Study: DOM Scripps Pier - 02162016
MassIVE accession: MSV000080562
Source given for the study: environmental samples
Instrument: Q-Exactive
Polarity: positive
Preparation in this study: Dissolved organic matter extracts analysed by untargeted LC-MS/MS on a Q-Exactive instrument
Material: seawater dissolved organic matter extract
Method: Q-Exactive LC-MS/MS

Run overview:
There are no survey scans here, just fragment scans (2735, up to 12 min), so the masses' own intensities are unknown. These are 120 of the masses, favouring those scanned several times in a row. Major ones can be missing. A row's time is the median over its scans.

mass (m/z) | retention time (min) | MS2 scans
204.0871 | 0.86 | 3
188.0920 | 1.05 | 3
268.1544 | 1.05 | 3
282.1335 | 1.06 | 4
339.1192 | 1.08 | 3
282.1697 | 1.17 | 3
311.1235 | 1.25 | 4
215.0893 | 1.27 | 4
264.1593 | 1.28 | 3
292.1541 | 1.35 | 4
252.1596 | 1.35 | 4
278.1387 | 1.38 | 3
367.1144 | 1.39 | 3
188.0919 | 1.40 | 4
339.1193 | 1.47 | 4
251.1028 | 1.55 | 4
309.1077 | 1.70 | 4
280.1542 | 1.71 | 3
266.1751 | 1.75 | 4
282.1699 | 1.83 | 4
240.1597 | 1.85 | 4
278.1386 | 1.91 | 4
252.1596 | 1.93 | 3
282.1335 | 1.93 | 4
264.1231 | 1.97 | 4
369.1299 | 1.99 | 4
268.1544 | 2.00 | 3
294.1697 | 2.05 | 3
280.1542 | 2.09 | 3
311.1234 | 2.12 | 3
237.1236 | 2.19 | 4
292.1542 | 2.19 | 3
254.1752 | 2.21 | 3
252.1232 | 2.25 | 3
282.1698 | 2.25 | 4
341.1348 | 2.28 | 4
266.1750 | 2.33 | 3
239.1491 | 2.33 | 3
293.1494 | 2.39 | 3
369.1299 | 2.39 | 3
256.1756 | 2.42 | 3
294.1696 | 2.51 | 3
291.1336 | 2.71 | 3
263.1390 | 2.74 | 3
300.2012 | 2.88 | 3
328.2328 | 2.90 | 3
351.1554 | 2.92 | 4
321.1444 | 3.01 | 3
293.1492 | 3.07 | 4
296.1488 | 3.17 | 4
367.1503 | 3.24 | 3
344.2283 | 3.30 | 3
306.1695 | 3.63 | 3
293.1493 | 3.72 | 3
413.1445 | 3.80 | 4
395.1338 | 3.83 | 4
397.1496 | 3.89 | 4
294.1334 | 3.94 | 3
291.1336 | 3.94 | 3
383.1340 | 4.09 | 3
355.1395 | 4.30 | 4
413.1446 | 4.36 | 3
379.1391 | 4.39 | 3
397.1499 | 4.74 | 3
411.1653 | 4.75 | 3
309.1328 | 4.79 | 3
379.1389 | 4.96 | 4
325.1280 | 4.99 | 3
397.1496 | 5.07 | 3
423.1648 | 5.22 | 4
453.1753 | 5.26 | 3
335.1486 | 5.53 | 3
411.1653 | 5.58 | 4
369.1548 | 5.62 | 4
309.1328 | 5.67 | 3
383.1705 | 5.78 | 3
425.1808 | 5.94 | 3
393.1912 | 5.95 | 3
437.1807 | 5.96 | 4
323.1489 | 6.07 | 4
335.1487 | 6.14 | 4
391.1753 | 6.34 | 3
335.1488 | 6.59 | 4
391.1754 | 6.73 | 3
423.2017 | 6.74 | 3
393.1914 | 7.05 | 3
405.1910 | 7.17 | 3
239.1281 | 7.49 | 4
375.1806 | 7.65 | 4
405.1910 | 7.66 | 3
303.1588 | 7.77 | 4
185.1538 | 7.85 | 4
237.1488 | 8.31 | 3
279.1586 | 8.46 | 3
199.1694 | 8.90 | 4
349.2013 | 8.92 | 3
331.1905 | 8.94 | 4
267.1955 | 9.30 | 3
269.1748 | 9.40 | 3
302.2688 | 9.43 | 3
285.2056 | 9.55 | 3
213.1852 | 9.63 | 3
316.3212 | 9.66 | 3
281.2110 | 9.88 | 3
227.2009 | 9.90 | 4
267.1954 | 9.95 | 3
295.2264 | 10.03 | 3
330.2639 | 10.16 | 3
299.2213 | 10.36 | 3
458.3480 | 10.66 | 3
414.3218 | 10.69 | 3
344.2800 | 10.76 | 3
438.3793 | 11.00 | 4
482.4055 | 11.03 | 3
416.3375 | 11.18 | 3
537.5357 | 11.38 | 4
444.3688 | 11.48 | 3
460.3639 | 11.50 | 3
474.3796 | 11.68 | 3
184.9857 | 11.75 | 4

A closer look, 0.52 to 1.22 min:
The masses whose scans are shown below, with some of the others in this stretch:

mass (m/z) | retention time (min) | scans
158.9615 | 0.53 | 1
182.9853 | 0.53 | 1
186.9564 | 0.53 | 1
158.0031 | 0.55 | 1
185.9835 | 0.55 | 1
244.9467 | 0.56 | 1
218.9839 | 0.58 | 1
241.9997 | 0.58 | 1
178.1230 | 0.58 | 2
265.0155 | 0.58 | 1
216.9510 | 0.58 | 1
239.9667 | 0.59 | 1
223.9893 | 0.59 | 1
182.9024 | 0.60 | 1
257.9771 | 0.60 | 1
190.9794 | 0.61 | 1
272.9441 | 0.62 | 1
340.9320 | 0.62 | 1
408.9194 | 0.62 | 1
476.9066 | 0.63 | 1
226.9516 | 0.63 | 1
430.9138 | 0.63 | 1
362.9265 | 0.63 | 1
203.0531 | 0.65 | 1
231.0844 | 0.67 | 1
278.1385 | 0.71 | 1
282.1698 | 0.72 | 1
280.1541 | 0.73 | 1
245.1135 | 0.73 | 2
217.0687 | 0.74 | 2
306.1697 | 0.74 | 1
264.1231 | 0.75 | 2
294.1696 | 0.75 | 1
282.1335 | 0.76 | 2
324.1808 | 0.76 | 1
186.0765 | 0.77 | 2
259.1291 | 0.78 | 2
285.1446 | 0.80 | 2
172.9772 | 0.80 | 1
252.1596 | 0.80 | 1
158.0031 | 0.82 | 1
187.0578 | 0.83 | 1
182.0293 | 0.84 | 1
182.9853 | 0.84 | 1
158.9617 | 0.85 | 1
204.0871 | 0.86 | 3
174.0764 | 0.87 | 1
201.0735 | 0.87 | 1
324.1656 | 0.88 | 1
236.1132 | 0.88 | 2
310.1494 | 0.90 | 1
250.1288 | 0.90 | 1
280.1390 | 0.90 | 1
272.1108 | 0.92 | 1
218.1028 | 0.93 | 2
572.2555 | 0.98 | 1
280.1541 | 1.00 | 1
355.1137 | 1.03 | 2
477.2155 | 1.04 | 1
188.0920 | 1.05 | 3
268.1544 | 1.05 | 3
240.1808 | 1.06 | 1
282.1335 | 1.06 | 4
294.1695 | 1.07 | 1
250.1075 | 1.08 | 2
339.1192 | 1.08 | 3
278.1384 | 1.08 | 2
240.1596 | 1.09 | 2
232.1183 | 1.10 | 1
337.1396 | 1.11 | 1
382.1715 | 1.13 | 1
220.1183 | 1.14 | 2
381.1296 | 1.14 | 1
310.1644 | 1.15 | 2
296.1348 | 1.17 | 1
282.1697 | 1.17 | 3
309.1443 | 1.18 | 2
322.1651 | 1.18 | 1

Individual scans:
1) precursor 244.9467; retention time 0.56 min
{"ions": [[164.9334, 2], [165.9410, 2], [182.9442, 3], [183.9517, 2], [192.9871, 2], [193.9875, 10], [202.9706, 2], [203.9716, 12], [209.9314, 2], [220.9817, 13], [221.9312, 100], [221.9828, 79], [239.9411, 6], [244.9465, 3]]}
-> Likely inorganic or metal-containing ion. Estimated probability 0.80.

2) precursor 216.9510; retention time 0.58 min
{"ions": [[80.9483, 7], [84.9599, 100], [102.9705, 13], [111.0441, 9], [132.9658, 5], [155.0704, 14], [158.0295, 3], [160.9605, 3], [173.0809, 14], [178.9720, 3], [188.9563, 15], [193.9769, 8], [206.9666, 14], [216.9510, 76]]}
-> Likely inorganic or metal-containing ion. Estimated probability 0.80.

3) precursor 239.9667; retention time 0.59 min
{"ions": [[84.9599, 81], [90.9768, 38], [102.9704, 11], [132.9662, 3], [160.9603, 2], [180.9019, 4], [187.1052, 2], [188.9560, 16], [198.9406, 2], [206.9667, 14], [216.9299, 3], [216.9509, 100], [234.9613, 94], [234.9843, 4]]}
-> Likely inorganic or metal-containing ion. Estimated probability 0.80.

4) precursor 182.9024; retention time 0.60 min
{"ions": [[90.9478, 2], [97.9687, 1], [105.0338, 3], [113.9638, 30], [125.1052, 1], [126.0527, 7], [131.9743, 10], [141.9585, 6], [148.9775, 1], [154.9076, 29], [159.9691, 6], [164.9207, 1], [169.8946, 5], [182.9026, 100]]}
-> Likely inorganic or metal-containing ion. Estimated probability 0.80.

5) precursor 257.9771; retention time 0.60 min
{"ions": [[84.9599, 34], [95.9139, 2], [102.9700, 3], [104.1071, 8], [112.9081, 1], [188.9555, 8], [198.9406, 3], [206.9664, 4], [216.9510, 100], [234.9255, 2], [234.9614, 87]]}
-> Likely inorganic or metal-containing ion. Estimated probability 0.80.

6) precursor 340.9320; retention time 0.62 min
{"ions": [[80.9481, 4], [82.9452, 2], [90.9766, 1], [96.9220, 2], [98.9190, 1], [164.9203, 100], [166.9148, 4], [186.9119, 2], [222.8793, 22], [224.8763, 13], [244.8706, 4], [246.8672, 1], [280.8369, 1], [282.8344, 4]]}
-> Likely inorganic or metal-containing ion. Estimated probability 0.80.

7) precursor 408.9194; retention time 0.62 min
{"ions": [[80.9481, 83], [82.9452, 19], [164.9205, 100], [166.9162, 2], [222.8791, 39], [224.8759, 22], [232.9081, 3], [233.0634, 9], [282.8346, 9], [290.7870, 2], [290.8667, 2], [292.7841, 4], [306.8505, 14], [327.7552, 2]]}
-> Likely inorganic or metal-containing ion. Estimated probability 0.80.

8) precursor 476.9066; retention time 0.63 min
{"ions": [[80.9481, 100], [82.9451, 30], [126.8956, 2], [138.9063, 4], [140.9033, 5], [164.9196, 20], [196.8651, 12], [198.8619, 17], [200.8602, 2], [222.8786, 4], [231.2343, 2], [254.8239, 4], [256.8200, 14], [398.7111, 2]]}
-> Likely inorganic or metal-containing ion. Estimated probability 0.80.

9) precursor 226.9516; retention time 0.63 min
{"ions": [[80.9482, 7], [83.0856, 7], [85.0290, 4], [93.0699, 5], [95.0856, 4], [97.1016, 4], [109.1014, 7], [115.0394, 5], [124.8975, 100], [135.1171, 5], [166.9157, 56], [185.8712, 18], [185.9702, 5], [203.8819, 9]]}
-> Likely salt cluster ion. Estimated probability 0.80.

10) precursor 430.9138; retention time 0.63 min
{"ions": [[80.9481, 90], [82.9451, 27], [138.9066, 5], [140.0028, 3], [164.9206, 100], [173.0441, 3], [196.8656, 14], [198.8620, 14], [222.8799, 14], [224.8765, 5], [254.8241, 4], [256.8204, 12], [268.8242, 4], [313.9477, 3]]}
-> Likely salt cluster ion. Estimated probability 0.80.

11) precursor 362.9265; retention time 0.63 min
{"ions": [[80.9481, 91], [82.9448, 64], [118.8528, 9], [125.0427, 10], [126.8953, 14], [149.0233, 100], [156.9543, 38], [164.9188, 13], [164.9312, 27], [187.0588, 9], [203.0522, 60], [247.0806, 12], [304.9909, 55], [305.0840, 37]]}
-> Likely salt cluster ion. Estimated probability 0.80.

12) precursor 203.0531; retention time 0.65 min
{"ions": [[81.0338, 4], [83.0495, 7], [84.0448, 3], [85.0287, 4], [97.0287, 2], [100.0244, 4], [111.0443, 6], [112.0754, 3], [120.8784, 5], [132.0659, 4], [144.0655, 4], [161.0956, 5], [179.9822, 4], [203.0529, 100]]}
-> By mass alone: 84.0448 C4H6NO+. Often a marker: 84.0448 (glutamate or glutamine fragment); isomers are possible. No formula scored well. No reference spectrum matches.

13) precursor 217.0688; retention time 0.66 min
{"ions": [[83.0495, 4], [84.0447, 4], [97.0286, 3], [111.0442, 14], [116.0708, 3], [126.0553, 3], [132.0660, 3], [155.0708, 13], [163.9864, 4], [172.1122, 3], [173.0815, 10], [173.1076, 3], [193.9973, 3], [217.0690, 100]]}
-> Ion formula probably C7H14NaO6+. A better scan would help confirm this.

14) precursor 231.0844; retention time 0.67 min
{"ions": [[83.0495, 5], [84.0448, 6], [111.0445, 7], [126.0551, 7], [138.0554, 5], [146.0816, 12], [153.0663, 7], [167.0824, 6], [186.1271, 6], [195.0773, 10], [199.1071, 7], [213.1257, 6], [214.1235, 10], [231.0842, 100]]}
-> By mass alone: 153.0663 C7H9N2O2+, 138.0554 C7H8NO2+, 126.0551 C6H8NO2+, 84.0448 C4H6NO+. Often a marker: 84.0448 (glutamate or glutamine fragment); isomers are possible. No formula scored well. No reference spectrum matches.

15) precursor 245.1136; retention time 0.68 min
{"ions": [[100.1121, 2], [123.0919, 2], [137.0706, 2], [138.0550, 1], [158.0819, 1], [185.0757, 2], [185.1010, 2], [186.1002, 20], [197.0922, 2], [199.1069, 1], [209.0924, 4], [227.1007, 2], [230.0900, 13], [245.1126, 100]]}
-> Neutral losses: 2 H2O to 209.0924. Likely Palythine, COC1=C(NCC(=O)O)CC(O)(CO)CC1=N (C10H16N2O5, [M+H]+). Estimated probability 0.76. Class: Carboxylic acids and derivatives.
Ranked candidates for C10H16N2O5 [M+H]+:
  Palythine, COC1=C(NCC(=O)O)CC(O)(CO)CC1=N: 0.76
  not listed: 0.24

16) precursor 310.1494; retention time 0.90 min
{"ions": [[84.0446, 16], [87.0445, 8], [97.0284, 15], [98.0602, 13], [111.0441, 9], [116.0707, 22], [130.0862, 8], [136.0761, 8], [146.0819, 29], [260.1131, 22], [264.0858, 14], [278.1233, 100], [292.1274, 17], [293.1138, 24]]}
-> Neutral losses: CH4O to 278.1233. Ion formula probably C12H24NO8+. Estimated probability 0.72.

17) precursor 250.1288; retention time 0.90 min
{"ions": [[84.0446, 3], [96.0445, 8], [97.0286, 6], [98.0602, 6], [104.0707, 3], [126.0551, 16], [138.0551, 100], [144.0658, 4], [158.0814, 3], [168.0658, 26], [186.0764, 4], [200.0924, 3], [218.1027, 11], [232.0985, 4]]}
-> Neutral losses: CH4O to 218.1027. [M+H]+ of C10H19NO6; a weak lead is COC1OC(CO)C(OC)C(O)C1NC(C)=O or something close to it. Estimated probability 0.50.

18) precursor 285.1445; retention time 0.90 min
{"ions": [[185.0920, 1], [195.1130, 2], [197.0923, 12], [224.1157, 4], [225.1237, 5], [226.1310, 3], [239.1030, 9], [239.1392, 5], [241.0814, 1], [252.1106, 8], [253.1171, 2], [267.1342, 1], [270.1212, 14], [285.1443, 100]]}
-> Neutral losses: CH2O2 to 239.1392, C2H6O to 239.1030, C2H4O2 to 225.1237. Likely Palythene, CC=CNC1=C(OC)C(=NCC(=O)O)CC(O)(CO)C1 (C13H20N2O5, [M+H]+). Estimated probability 0.76. Class: Carboxylic acids and derivatives.
Ranked candidates for C13H20N2O5 [M+H]+:
  Palythene, CC=CNC1=C(OC)C(=NCC(=O)O)CC(O)(CO)C1: 0.76
  not listed: 0.24

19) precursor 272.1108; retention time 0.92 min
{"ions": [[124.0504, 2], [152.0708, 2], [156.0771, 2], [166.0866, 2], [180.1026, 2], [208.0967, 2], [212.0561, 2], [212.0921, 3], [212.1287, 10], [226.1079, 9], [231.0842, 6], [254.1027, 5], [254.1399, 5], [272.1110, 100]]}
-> Elutes with scan 17, and the two masses fit one molecule, C10H19NO6, as [M+H]+ there and [M+Na]+ here. That would make the ion C10H19NNaO6+.

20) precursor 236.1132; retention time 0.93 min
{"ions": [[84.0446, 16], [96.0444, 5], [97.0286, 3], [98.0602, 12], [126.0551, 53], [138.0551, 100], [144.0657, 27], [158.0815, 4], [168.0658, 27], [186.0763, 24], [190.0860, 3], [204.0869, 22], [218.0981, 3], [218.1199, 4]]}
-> Neutral losses: CH4O to 204.0869. Fragments: 168.0658 C8H10NO3+, 138.0551 C7H8NO2+, 126.0551 C6H8NO2+. [M+H]+ of C9H17NO6; probably Methyl 2-acetamido-2-deoxy-glucopyranoside, COC1OC(CO)C(O)C(O)C1NC(C)=O or a near isomer. Estimated probability 0.77.

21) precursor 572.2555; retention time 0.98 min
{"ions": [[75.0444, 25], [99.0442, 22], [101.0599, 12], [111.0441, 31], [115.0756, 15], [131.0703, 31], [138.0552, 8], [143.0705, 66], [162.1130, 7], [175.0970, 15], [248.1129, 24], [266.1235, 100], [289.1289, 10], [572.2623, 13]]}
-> Ion formula probably C23H42NO15+. Estimated probability 0.67.

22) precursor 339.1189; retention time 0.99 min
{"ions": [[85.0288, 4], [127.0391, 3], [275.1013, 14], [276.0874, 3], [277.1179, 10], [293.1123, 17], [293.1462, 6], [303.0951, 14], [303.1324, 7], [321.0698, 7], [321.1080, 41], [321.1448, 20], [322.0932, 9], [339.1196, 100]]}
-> Neutral losses: NH3 to 322.0932, H2O to 321.1080. Fragments: 322.0932 C15H16NO7+, 321.1080 C15H17N2O6+, 277.1179 C14H17N2O4+, 276.0874 C14H14NO5+, 127.0391 C6H7O3+, 85.0288 C4H5O2+. Ion C15H19N2O7+, likely [M+H]+ of C15H18N2O7; structure open. Estimated probability 0.86.

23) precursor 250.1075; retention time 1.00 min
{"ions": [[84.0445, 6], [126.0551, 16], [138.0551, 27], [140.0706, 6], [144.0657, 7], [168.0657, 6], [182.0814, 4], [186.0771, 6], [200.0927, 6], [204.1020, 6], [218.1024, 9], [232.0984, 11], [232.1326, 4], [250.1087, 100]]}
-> Neutral losses: CH2O2 to 204.1020. Peaks explained: 138.0551 C7H8NO2+, 126.0551 C6H8NO2+. Ion C13H16NO4+, likely [M+H]+ of C13H15NO4; structure open. Estimated probability 0.75.

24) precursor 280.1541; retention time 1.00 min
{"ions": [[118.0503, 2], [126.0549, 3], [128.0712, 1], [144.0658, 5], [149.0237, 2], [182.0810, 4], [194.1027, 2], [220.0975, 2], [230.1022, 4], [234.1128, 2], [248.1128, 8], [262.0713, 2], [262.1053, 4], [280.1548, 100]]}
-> Neutral losses: C2H6O to 234.1128. Ion formula probably C15H22NO4+. A better scan would help confirm this. Estimated probability 0.78.

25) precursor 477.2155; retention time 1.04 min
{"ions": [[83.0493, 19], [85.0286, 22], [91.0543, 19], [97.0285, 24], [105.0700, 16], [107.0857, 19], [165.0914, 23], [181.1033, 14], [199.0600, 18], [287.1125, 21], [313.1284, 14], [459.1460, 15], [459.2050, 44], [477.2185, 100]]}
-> Neutral losses: H2O to 459.2050. By mass alone: 107.0857 C8H11+, 97.0285 C5H5O2+, 91.0543 C7H7+, 85.0286 C4H5O2+, 83.0493 C5H7O+. Often a marker: 91.0543 (benzyl or tropylium); isomers are possible. No formula scored well. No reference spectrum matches.

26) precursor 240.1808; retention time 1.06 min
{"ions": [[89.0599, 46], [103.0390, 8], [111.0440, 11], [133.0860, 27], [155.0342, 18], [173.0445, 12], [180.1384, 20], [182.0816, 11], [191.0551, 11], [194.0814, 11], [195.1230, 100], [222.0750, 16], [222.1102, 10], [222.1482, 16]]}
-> Neutral losses: C2H7N to 195.1230. Ion C10H26NO5+, likely [M+NH4]+ of C10H22O5; structure open. A better scan would help confirm this. Estimated probability 0.85.

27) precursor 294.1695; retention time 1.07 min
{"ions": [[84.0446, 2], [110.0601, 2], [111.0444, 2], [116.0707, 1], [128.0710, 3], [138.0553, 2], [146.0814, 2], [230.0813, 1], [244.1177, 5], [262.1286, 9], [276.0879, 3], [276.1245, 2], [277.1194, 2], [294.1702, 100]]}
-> Ion formula probably C16H24NO4+.

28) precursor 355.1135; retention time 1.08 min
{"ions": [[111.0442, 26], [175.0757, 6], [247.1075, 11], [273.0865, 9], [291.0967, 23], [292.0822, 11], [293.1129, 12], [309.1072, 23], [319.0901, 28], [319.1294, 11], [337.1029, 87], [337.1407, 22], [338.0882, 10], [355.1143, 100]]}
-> Neutral losses: NH3 to 338.0882, H2O to 337.1029, CH2O2 to 309.1072, CH2O2 + H2O to 291.0967. Assigned product ions: 337.1029 C15H17N2O7+, 309.1072 C14H17N2O6+, 111.0442 C6H7O2+. Ion C15H19N2O8+, likely [M+H]+ of C15H18N2O8; structure open. Estimated probability 0.84.

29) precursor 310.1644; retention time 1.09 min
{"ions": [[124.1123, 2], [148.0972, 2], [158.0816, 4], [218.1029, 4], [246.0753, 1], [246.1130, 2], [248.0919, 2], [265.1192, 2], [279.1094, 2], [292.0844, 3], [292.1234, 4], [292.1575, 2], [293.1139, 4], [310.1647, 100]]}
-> Ion formula probably C16H24NO5+. This ion alone may not settle the call. Estimated probability 0.60.

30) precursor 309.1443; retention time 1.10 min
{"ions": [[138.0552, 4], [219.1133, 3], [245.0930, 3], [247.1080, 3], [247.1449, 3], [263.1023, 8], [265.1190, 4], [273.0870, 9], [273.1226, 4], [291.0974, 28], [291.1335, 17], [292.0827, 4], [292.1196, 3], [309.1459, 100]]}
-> Neutral losses: H2O to 291.1335, 2 H2O to 273.1226, C2H6O to 263.1023. By mass alone: 138.0552 C7H8NO2+. No formula scored well. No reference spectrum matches.

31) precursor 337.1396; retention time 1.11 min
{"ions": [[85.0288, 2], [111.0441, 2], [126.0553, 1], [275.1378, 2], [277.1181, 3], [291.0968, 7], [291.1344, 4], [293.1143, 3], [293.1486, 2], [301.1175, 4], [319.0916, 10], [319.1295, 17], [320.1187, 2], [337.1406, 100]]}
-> Neutral losses: H2O to 319.1295, CH2O2 to 291.1344, C2H4O2 to 277.1181. Fragment formulas: 319.1295 C16H19N2O5+, 301.1175 C16H17N2O4+, 291.0968 C14H15N2O5+. Ion formula probably C16H21N2O6+. Estimated probability 0.73.

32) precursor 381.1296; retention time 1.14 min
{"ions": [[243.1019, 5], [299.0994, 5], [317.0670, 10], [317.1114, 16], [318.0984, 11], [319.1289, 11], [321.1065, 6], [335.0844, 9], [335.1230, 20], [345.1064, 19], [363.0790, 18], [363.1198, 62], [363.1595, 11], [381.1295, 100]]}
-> Likely metal adduct ion. Estimated probability 0.64.

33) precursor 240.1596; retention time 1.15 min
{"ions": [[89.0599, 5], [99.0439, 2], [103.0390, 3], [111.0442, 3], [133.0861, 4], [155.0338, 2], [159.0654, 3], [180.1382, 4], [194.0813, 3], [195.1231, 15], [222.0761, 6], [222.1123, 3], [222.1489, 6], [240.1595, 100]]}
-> Neutral losses: H2O to 222.1489, C2H4O2 to 180.1382. Ion formula probably C13H22NO3+. A better scan would help confirm this. Estimated probability 0.86.

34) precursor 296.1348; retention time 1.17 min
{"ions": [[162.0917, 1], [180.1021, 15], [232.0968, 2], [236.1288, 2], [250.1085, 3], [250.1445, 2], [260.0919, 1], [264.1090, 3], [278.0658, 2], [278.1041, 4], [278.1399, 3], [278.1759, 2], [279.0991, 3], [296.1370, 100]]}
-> Neutral losses: CH4O to 264.1090. No formula scored well. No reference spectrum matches.

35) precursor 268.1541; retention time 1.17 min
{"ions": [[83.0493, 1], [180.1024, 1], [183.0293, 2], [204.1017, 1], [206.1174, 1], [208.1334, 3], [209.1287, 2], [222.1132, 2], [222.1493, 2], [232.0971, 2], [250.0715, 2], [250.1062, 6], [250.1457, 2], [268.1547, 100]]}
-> Neutral losses: CH2O2 to 222.1493, C2H6O to 222.1132, C2H4O2 to 208.1334. Peaks explained: 222.1493 C13H20NO2+, 222.1132 C12H16NO3+, 208.1334 C12H18NO2+, 206.1174 C12H16NO2+, 180.1024 C10H14NO2+, 83.0493 C5H7O+. The ion is C14H22NO4+.

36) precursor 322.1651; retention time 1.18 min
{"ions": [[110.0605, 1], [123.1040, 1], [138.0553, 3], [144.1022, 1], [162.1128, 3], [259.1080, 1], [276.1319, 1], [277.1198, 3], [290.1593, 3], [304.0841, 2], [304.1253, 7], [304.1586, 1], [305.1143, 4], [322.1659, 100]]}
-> Ion formula probably C17H24NO5+. The call may need more than this one scan.

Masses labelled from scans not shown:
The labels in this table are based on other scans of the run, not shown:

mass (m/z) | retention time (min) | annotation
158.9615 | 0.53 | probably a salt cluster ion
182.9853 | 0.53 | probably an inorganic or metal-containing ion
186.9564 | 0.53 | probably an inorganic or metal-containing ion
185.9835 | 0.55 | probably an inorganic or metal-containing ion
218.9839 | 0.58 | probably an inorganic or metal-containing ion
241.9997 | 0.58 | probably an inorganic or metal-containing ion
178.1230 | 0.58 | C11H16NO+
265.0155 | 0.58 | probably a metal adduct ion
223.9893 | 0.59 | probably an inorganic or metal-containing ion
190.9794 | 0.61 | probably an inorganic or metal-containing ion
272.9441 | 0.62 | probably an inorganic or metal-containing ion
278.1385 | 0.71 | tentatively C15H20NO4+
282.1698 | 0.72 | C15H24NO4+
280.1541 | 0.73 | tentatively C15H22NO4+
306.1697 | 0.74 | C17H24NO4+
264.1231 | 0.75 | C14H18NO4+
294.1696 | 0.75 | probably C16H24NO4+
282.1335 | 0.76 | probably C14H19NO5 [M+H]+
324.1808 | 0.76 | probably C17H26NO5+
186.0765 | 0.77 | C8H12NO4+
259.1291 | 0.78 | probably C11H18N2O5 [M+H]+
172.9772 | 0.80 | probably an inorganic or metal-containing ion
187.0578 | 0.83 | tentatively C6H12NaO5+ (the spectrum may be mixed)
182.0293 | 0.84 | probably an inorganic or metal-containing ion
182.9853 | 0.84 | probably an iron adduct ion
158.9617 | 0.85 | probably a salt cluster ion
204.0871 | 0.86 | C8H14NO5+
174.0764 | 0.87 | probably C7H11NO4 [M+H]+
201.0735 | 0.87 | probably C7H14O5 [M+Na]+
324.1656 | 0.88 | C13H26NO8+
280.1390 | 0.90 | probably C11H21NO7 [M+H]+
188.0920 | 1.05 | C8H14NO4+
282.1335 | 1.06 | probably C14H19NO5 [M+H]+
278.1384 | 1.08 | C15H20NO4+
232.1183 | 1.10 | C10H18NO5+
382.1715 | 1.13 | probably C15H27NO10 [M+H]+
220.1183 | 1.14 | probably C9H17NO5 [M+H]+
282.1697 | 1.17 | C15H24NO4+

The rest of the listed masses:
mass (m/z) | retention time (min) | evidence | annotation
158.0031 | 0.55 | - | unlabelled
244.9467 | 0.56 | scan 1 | probably an inorganic or metal-containing ion
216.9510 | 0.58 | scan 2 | probably an inorganic or metal-containing ion
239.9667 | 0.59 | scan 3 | probably an inorganic or metal-containing ion
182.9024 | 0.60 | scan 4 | probably an inorganic or metal-containing ion
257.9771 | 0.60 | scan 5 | probably an inorganic or metal-containing ion
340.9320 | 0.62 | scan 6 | probably an inorganic or metal-containing ion
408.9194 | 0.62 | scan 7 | probably an inorganic or metal-containing ion
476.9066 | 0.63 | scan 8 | probably an inorganic or metal-containing ion
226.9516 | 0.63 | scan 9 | probably a salt cluster ion
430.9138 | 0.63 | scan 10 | probably a salt cluster ion
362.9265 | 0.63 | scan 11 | probably a salt cluster ion
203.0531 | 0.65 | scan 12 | unlabelled
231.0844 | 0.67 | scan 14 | unlabelled
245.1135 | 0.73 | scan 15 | likely Palythine, C10H16N2O5 [M+H]+
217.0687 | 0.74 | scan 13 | tentatively C7H14NaO6+
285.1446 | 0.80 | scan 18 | likely Palythene, C13H20N2O5 [M+H]+
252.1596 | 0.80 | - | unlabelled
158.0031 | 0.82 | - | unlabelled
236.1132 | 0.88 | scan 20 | likely Methyl 2-acetamido-2-deoxy-glucopyranoside or an isomer, C9H17NO6 [M+H]+
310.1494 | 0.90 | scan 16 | tentatively C12H24NO8+
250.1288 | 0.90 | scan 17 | tentatively COC1OC(CO)C(OC)C(O)C1NC(C)=O or an isomer, C10H19NO6 [M+H]+
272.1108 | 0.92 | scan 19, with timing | probably [M+Na]+ of the molecule that gives 250.1288 (tentatively COC1OC(CO)C(OC)C(O)C1NC(C)=O or an isomer)
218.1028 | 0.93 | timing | probably [M+H-H2O]+ of the molecule that gives 236.1132 (likely Methyl 2-acetamido-2-deoxy-glucopyranoside or an isomer)
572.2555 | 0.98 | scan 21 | tentatively C23H42NO15+
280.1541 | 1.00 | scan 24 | tentatively C15H22NO4+
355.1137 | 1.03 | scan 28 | probably C15H18N2O8 [M+H]+
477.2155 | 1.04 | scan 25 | unlabelled
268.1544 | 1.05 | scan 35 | probably C14H22NO4+
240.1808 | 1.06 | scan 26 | probably C10H22O5 [M+NH4]+
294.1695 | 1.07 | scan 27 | tentatively C16H24NO4+
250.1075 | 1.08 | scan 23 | probably C13H15NO4 [M+H]+
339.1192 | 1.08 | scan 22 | probably C15H18N2O7 [M+H]+
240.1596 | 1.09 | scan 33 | tentatively C13H22NO3+
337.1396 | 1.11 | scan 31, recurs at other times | tentatively C16H21N2O6+ (perhaps background, or a peak's tail)
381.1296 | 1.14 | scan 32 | probably a metal adduct ion
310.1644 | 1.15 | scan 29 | tentatively C16H24NO5+
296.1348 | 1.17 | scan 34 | unlabelled
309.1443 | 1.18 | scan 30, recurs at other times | unlabelled (perhaps background, or a peak's tail)
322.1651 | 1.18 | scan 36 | tentatively C17H24NO5+

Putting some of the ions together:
- At 0.88 min, 2 masses probably come from one molecule, likely Methyl 2-acetamido-2-deoxy-glucopyranoside or an isomer (C9H17NO6): 236.1132 [M+H]+ and 218.1028 [M+H-H2O]+.
- At 0.90 min, 2 masses probably come from one molecule, tentatively COC1OC(CO)C(OC)C(O)C1NC(C)=O or an isomer (C10H19NO6): 250.1288 [M+H]+ and 272.1108 [M+Na]+.